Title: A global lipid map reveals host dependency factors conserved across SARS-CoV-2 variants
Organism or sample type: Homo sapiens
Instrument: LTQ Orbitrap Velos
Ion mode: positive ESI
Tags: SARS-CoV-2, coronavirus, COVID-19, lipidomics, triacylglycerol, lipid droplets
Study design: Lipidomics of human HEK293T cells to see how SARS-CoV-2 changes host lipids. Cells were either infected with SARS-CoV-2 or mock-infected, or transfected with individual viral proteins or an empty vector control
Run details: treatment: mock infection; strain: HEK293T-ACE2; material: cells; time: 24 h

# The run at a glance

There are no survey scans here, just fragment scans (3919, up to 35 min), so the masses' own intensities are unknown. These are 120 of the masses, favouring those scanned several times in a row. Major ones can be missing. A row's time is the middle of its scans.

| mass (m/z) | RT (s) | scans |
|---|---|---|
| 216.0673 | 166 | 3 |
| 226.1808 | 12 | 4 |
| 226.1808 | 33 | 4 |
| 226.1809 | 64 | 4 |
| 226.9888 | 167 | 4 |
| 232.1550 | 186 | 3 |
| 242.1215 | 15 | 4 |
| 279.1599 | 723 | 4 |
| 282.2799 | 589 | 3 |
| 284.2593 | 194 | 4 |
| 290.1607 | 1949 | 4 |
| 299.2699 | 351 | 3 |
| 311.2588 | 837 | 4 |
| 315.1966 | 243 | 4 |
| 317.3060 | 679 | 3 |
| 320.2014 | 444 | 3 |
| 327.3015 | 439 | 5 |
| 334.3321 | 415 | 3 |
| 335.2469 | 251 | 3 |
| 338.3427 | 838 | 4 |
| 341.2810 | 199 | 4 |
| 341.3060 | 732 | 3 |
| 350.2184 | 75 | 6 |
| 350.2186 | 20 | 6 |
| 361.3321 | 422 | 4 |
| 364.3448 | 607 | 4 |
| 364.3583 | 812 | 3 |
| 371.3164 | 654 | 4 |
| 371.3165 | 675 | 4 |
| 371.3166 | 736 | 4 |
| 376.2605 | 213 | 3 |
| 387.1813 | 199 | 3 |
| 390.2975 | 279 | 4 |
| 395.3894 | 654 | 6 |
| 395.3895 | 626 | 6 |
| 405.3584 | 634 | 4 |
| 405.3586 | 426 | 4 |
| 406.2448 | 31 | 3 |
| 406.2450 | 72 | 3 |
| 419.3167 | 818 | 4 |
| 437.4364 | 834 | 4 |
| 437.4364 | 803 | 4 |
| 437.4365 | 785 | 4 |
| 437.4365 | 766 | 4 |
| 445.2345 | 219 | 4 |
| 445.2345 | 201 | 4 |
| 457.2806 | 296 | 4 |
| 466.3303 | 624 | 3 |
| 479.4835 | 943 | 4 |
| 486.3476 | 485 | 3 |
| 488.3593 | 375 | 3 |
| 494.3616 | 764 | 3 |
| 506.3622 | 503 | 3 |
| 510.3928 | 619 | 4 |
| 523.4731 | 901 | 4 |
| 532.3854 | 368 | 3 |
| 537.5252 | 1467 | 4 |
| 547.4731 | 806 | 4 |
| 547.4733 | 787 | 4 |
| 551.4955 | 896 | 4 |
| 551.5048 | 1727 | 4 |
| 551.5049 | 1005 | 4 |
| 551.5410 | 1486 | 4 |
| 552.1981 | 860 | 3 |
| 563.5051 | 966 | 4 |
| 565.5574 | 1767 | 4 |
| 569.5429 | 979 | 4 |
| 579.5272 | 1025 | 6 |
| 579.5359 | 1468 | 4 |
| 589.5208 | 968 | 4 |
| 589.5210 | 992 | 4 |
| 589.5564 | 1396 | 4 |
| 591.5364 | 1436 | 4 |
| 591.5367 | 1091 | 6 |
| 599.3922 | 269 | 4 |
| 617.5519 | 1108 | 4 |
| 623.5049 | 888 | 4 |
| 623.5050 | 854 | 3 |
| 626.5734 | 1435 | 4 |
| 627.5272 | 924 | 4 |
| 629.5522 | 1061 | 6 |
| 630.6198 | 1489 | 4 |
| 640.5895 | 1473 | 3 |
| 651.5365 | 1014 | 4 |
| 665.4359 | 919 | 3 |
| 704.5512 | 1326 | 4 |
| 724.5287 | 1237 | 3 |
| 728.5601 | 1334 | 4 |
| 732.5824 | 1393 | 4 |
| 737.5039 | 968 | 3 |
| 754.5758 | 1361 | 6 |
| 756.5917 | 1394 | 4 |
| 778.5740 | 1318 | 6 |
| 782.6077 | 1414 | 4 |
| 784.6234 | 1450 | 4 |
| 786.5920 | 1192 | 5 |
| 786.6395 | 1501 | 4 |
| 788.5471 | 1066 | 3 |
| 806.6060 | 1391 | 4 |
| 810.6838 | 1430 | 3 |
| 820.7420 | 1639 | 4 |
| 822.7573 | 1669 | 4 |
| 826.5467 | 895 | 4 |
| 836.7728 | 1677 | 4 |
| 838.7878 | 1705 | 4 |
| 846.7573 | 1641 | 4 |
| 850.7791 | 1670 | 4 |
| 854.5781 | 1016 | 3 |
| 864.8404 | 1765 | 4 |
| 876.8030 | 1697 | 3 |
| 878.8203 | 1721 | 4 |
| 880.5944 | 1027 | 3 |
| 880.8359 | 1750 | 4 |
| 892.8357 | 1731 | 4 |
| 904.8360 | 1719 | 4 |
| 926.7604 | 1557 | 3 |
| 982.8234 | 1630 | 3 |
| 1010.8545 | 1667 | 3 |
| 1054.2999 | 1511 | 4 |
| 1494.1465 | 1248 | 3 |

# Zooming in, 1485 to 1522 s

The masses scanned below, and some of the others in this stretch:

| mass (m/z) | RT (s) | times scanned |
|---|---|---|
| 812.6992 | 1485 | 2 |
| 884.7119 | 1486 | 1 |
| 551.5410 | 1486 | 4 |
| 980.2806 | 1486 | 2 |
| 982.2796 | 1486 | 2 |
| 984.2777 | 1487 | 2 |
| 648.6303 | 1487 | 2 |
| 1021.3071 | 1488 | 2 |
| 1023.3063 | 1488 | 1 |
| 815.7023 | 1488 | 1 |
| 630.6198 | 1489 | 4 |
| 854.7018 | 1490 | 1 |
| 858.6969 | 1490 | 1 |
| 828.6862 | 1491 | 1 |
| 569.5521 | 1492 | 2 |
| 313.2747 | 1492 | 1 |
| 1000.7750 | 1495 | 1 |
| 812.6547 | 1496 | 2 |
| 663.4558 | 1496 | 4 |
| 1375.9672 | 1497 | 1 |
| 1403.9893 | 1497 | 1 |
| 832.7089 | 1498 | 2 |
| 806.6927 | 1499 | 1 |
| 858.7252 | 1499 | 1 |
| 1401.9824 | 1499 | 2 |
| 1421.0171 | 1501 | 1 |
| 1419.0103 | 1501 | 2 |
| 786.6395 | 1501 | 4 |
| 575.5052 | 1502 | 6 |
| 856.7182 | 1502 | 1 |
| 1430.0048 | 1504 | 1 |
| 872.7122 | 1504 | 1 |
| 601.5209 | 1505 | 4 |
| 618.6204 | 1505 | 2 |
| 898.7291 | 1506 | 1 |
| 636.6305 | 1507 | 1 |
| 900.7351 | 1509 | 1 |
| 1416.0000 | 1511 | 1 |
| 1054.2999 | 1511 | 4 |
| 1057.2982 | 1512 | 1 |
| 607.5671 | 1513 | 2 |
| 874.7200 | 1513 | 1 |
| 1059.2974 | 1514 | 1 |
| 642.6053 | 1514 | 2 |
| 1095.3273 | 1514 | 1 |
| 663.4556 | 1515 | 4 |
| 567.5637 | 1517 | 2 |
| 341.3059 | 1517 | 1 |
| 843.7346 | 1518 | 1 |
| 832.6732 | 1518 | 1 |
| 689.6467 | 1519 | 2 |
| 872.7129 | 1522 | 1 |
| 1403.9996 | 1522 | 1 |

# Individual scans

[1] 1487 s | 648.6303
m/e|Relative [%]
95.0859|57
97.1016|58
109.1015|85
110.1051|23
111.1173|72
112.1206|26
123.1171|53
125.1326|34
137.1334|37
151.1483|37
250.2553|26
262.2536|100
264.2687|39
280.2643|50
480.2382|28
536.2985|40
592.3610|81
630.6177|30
Level 3: Cer 42:2;O2 | C42H81NO3 | [M+H]+. Only the total of carbons and double bonds is known.
Peaks: 95.0859 = C7H11+ | 97.1016 = C7H13+ | 109.1015 = C8H13+ | 111.1173 = C8H15+ | 123.1171 = C9H15+ | 125.1326 = C9H17+ | 137.1334 = C10H17+ | 151.1483 = C11H19+ | 262.2536 = C18H32N+ | 264.2687 = C18H34N+ | 280.2643 = C18H34NO+ | 630.6177 = C42H80NO2+ loss of H2O

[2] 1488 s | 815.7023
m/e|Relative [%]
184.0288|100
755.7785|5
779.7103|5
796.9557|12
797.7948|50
Tentative composition C47H96N2O6P+. This scan alone may not settle the call.
Peaks: 184.0288 = C8H9O3P+•

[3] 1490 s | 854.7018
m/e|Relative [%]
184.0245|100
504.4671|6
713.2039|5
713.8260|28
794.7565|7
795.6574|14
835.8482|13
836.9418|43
Tentative composition C50H97NO7P+.

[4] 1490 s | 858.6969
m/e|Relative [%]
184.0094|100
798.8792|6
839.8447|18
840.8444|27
Tentative composition C49H97NO8P+. This scan alone may not settle the call.

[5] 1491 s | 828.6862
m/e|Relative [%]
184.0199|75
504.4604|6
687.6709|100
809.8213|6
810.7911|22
Tentative composition C48H95NO7P+.
Peaks: 687.6709 = C46H87O3+ loss of C2H8NO4P

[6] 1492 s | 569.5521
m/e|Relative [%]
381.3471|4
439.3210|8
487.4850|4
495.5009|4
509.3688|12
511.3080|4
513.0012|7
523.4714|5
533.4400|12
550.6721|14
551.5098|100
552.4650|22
Tentative composition C36H73O4+. Much of the strong signal is not assigned to this ion.

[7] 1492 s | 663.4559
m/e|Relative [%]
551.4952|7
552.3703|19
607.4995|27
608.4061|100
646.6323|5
Composition C42H64O4P+; not identified further. This scan alone may not settle the call. Much of the strong signal is not assigned to this ion.

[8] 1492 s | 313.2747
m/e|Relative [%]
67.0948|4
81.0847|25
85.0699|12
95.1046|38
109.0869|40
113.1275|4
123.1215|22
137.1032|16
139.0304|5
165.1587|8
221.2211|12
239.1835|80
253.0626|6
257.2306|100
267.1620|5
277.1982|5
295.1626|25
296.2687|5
Composition C19H37O3+; not identified further. This scan alone may not settle the call. Much of the strong signal is not assigned to this ion.

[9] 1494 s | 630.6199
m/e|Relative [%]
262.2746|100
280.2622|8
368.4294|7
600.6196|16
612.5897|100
Appears at about the same time as scan 1, and the two masses fit one molecule, C42H81NO3, as [M+H]+ there and [M+H-H2O]+ here. Without that clue: Reads as inorganic or metal-containing ion.

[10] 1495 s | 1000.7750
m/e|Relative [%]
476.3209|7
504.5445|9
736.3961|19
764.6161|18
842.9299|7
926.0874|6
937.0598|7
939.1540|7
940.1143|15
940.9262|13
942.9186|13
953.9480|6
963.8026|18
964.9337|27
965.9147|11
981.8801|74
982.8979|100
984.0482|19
Tentative composition C60H107NO8P+. This scan alone may not settle the call. Much of the strong signal is not assigned to this ion.

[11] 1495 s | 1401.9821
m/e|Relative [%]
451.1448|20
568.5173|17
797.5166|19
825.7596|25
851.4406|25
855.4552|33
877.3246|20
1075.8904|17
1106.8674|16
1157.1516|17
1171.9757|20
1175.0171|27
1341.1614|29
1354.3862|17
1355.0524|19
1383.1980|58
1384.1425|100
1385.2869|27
Tentative composition C77H143O17P2+. Another ion of the same compound would help confirm this. Much of the strong signal is not assigned to this ion.

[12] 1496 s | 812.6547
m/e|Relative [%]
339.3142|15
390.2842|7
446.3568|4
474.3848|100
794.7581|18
Ion C47H91NO7P+, likely [M+H]+ of C47H90NO7P; structure open. This scan alone may not settle the call.

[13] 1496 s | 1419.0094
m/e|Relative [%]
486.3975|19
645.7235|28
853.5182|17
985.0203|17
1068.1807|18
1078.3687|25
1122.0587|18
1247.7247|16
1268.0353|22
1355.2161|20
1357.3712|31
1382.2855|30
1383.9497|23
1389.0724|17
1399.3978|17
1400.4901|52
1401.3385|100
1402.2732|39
Tentative composition C77H146NO17P2+. This scan alone may not settle the call.

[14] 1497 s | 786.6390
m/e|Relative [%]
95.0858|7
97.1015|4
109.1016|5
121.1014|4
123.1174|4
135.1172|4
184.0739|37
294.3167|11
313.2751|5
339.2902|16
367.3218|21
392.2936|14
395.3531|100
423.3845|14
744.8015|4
A weak lead: PE O-40:2, C45H88NO7P, [M+H]+.
Peaks: 95.0858 = C7H11+ | 97.1015 = C7H13+ | 109.1016 = C8H13+ | 121.1014 = C9H13+ | 123.1174 = C9H15+ | 135.1172 = C10H15+ | 184.0739 = C5H15NO4P+ | 294.3167 = C20H40N+ | 313.2751 = C19H37O3+ | 339.2902 = C21H39O3+ | 367.3218 = C23H43O3+ | 392.2936 = C20H43NO4P+ | 395.3531 = C25H47O3+ | 423.3845 = C27H51O3+

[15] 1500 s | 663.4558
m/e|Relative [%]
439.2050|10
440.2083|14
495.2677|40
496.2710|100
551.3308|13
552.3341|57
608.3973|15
[M+H]+ of C42H63O4P, probably Tris(2,4-di-tert-butylphenyl)phosphate, CC(C)(C)c1ccc(OP(=O)(Oc2ccc(C(C)(C)C)cc2C(C)(C)C)Oc2ccc(C(C)(C)C)cc2C(C)(C)C)c(C(C)(C)C)c1.

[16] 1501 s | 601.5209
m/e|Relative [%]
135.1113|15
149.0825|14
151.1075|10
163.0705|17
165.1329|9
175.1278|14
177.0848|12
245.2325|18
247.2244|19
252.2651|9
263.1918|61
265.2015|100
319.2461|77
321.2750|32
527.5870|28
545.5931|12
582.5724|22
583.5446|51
Tentative composition C39H69O4+. Much of the strong signal is not assigned to this ion.

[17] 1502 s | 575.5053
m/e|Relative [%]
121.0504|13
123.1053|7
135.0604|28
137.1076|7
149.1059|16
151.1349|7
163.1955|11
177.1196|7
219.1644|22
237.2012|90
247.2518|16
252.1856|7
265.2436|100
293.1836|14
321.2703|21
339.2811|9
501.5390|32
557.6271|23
Tentative composition C37H67O4+. This scan alone may not settle the call. Much of the strong signal is not assigned to this ion.

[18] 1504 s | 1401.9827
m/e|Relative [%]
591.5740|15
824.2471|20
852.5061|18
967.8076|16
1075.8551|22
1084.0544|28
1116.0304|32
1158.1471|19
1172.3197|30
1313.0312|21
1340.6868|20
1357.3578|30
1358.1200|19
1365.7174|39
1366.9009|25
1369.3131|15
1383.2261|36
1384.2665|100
Tentative composition C77H143O17P2+. Another ion of the same compound would help confirm this. Much of the strong signal is not assigned to this ion.

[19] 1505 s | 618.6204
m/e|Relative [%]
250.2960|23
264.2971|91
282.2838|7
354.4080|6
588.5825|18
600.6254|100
Composition C41H80NO2+; not identified further. This scan alone may not settle the call. Much of the strong signal is not assigned to this ion.

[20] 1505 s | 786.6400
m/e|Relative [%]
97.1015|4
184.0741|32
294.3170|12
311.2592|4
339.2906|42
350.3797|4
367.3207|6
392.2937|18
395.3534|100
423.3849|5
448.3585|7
A weak lead: PE O-40:2, C45H88NO7P, [M+H]+.
Peaks: 97.1015 = C7H13+ | 184.0741 = C5H15NO4P+ | 294.3170 = C20H40N+ | 311.2592 = C19H35O3+ | 339.2906 = C21H39O3+ | 350.3797 = C24H48N+ | 367.3207 = C23H43O3+ | 392.2937 = C20H43NO4P+ | 395.3534 = C25H47O3+ | 423.3849 = C27H51O3+ | 448.3585 = C24H51NO4P+

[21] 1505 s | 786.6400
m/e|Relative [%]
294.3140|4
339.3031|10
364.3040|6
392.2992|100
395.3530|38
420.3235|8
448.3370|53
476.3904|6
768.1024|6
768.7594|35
Composition C45H89NO7P+; not identified further.

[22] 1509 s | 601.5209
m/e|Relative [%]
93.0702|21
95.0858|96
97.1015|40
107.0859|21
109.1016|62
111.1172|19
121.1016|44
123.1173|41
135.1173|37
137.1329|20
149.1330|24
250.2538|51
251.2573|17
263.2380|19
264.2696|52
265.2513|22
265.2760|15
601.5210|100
Ion C39H69O4+, likely [M+H-H2O]+ of C39H70O5; structure open.
Peaks: 93.0702 = C7H9+ | 95.0858 = C7H11+ | 97.1015 = C7H13+ | 107.0859 = C8H11+ | 109.1016 = C8H13+ | 111.1172 = C8H15+ | 121.1016 = C9H13+ | 123.1173 = C9H15+ | 135.1173 = C10H15+ | 137.1329 = C10H17+ | 149.1330 = C11H17+ | 263.2380 = C18H31O+ | 601.5210 = C39H69O4+ precursor

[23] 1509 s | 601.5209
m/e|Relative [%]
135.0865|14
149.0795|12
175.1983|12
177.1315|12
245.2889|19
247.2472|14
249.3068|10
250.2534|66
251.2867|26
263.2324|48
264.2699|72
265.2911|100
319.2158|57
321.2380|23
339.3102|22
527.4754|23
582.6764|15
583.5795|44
Tentative composition C39H69O4+.

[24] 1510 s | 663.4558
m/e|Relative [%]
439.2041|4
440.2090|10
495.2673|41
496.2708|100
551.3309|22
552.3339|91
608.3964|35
[M+H]+ of C42H63O4P, probably Tris(2,4-di-tert-butylphenyl)phosphate, CC(C)(C)c1ccc(OP(=O)(Oc2ccc(C(C)(C)C)cc2C(C)(C)C)Oc2ccc(C(C)(C)C)cc2C(C)(C)C)c(C(C)(C)C)c1.

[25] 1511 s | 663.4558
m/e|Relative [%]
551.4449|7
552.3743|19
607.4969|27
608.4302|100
Composition C42H64O4P+; not identified further. This scan alone may not settle the call.

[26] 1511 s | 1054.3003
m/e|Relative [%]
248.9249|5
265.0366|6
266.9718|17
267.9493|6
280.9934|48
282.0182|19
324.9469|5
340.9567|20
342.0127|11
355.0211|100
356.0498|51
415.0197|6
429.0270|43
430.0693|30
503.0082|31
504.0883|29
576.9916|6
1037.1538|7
Reads as siloxane background ion. This scan alone may not settle the call.

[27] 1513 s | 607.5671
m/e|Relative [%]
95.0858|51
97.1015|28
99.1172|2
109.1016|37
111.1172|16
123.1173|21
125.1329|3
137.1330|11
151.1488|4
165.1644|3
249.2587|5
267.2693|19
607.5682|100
Composition C39H75O4+; not identified further.
Peaks: 95.0858 = C7H11+ | 97.1015 = C7H13+ | 99.1172 = C7H15+ | 109.1016 = C8H13+ | 111.1172 = C8H15+ | 123.1173 = C9H15+ | 125.1329 = C9H17+ | 137.1330 = C10H17+ | 151.1488 = C11H19+ | 165.1644 = C12H21+ | 249.2587 = C18H33+ | 267.2693 = C18H35O+ | 607.5682 = C39H75O4+ precursor

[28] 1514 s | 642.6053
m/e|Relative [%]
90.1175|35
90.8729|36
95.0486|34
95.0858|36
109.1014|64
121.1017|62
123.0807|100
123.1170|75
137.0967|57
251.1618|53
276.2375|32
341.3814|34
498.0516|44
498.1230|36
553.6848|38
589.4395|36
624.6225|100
Tentative composition C39H80NO5+.

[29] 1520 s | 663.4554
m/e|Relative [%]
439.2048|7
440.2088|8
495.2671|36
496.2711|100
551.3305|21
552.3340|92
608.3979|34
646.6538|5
[M+H]+ of C42H63O4P, probably Tris(2,4-di-tert-butylphenyl)phosphate, CC(C)(C)c1ccc(OP(=O)(Oc2ccc(C(C)(C)C)cc2C(C)(C)C)Oc2ccc(C(C)(C)C)cc2C(C)(C)C)c(C(C)(C)C)c1.

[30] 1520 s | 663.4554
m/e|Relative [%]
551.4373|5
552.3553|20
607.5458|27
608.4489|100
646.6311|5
Composition C42H64O4P+; not identified further. This scan alone may not settle the call. Much of the strong signal is not assigned to this ion.

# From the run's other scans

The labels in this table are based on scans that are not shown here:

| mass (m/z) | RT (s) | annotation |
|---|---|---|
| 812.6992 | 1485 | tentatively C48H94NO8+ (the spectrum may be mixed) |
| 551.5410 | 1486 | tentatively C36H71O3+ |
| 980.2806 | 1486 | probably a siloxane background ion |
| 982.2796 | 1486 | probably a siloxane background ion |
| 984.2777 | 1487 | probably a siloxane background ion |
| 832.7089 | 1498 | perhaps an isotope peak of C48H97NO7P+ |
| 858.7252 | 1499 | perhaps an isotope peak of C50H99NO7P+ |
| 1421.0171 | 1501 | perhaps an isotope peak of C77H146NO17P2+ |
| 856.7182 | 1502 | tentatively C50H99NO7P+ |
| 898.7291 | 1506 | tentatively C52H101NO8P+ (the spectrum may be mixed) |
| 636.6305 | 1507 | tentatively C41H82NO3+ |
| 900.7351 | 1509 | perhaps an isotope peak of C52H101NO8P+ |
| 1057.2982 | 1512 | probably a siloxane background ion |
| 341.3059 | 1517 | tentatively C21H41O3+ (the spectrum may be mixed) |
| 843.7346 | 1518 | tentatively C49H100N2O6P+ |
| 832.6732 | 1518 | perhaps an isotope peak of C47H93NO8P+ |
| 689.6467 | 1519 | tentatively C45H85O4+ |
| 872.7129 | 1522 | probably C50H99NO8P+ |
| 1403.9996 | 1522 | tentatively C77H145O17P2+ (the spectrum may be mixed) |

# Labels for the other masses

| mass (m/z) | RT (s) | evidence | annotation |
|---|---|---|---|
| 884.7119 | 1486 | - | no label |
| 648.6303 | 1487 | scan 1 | Cer 42:2;O2, C42H81NO3 [M+H]+ |
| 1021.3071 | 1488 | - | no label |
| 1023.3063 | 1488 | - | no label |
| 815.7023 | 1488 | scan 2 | tentatively C47H96N2O6P+ |
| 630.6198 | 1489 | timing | probably [M+H-H2O]+ of the molecule that gives 648.6303 (Cer 42:2;O2) |
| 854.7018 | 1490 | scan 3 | tentatively C50H97NO7P+ |
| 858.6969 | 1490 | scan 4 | tentatively C49H97NO8P+ |
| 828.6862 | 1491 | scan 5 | tentatively C48H95NO7P+ |
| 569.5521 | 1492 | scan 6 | tentatively C36H73O4+ (the spectrum may be mixed) |
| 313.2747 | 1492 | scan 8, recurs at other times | probably C19H37O3+ (the spectrum may be mixed) (perhaps background, or a peak's tail) |
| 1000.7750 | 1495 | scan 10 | tentatively C60H107NO8P+ (the spectrum may be mixed) |
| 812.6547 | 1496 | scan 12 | probably C47H90NO7P [M+H]+ |
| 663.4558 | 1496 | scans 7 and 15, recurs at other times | likely Tris(2,4-di-tert-butylphenyl)phosphate, C42H63O4P [M+H]+, usually a lab contaminant (perhaps background, or a peak's tail) |
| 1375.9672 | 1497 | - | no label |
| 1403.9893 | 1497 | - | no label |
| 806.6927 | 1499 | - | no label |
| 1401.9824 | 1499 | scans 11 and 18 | tentatively C77H143O17P2+ (the spectrum may be mixed) |
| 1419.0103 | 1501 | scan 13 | tentatively C77H146NO17P2+ |
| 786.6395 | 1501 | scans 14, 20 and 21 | tentatively PE O-40:2, C45H88NO7P [M+H]+ |
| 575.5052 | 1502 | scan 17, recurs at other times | tentatively C37H67O4+ (the spectrum may be mixed) (perhaps background, or a peak's tail) |
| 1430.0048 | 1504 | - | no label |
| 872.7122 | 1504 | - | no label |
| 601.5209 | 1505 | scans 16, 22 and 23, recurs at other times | probably C39H70O5 [M+H-H2O]+ (perhaps background, or a peak's tail) |
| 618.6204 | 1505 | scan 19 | probably C41H80NO2+ (the spectrum may be mixed) |
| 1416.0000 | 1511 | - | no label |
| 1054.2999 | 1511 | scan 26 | probably a siloxane background ion |
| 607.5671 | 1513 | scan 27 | C39H75O4+ |
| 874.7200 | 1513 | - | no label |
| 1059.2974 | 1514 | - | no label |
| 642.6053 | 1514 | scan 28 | tentatively C39H80NO5+ |
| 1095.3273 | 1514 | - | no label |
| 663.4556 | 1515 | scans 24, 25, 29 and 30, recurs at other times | likely Tris(2,4-di-tert-butylphenyl)phosphate, C42H63O4P [M+H]+, usually a lab contaminant (perhaps background, or a peak's tail) |
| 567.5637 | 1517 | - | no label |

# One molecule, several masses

- At 1487 s, 2 masses probably come from one molecule, Cer 42:2;O2 (C42H81NO3): 648.6303 [M+H]+ and 630.6198 [M+H-H2O]+.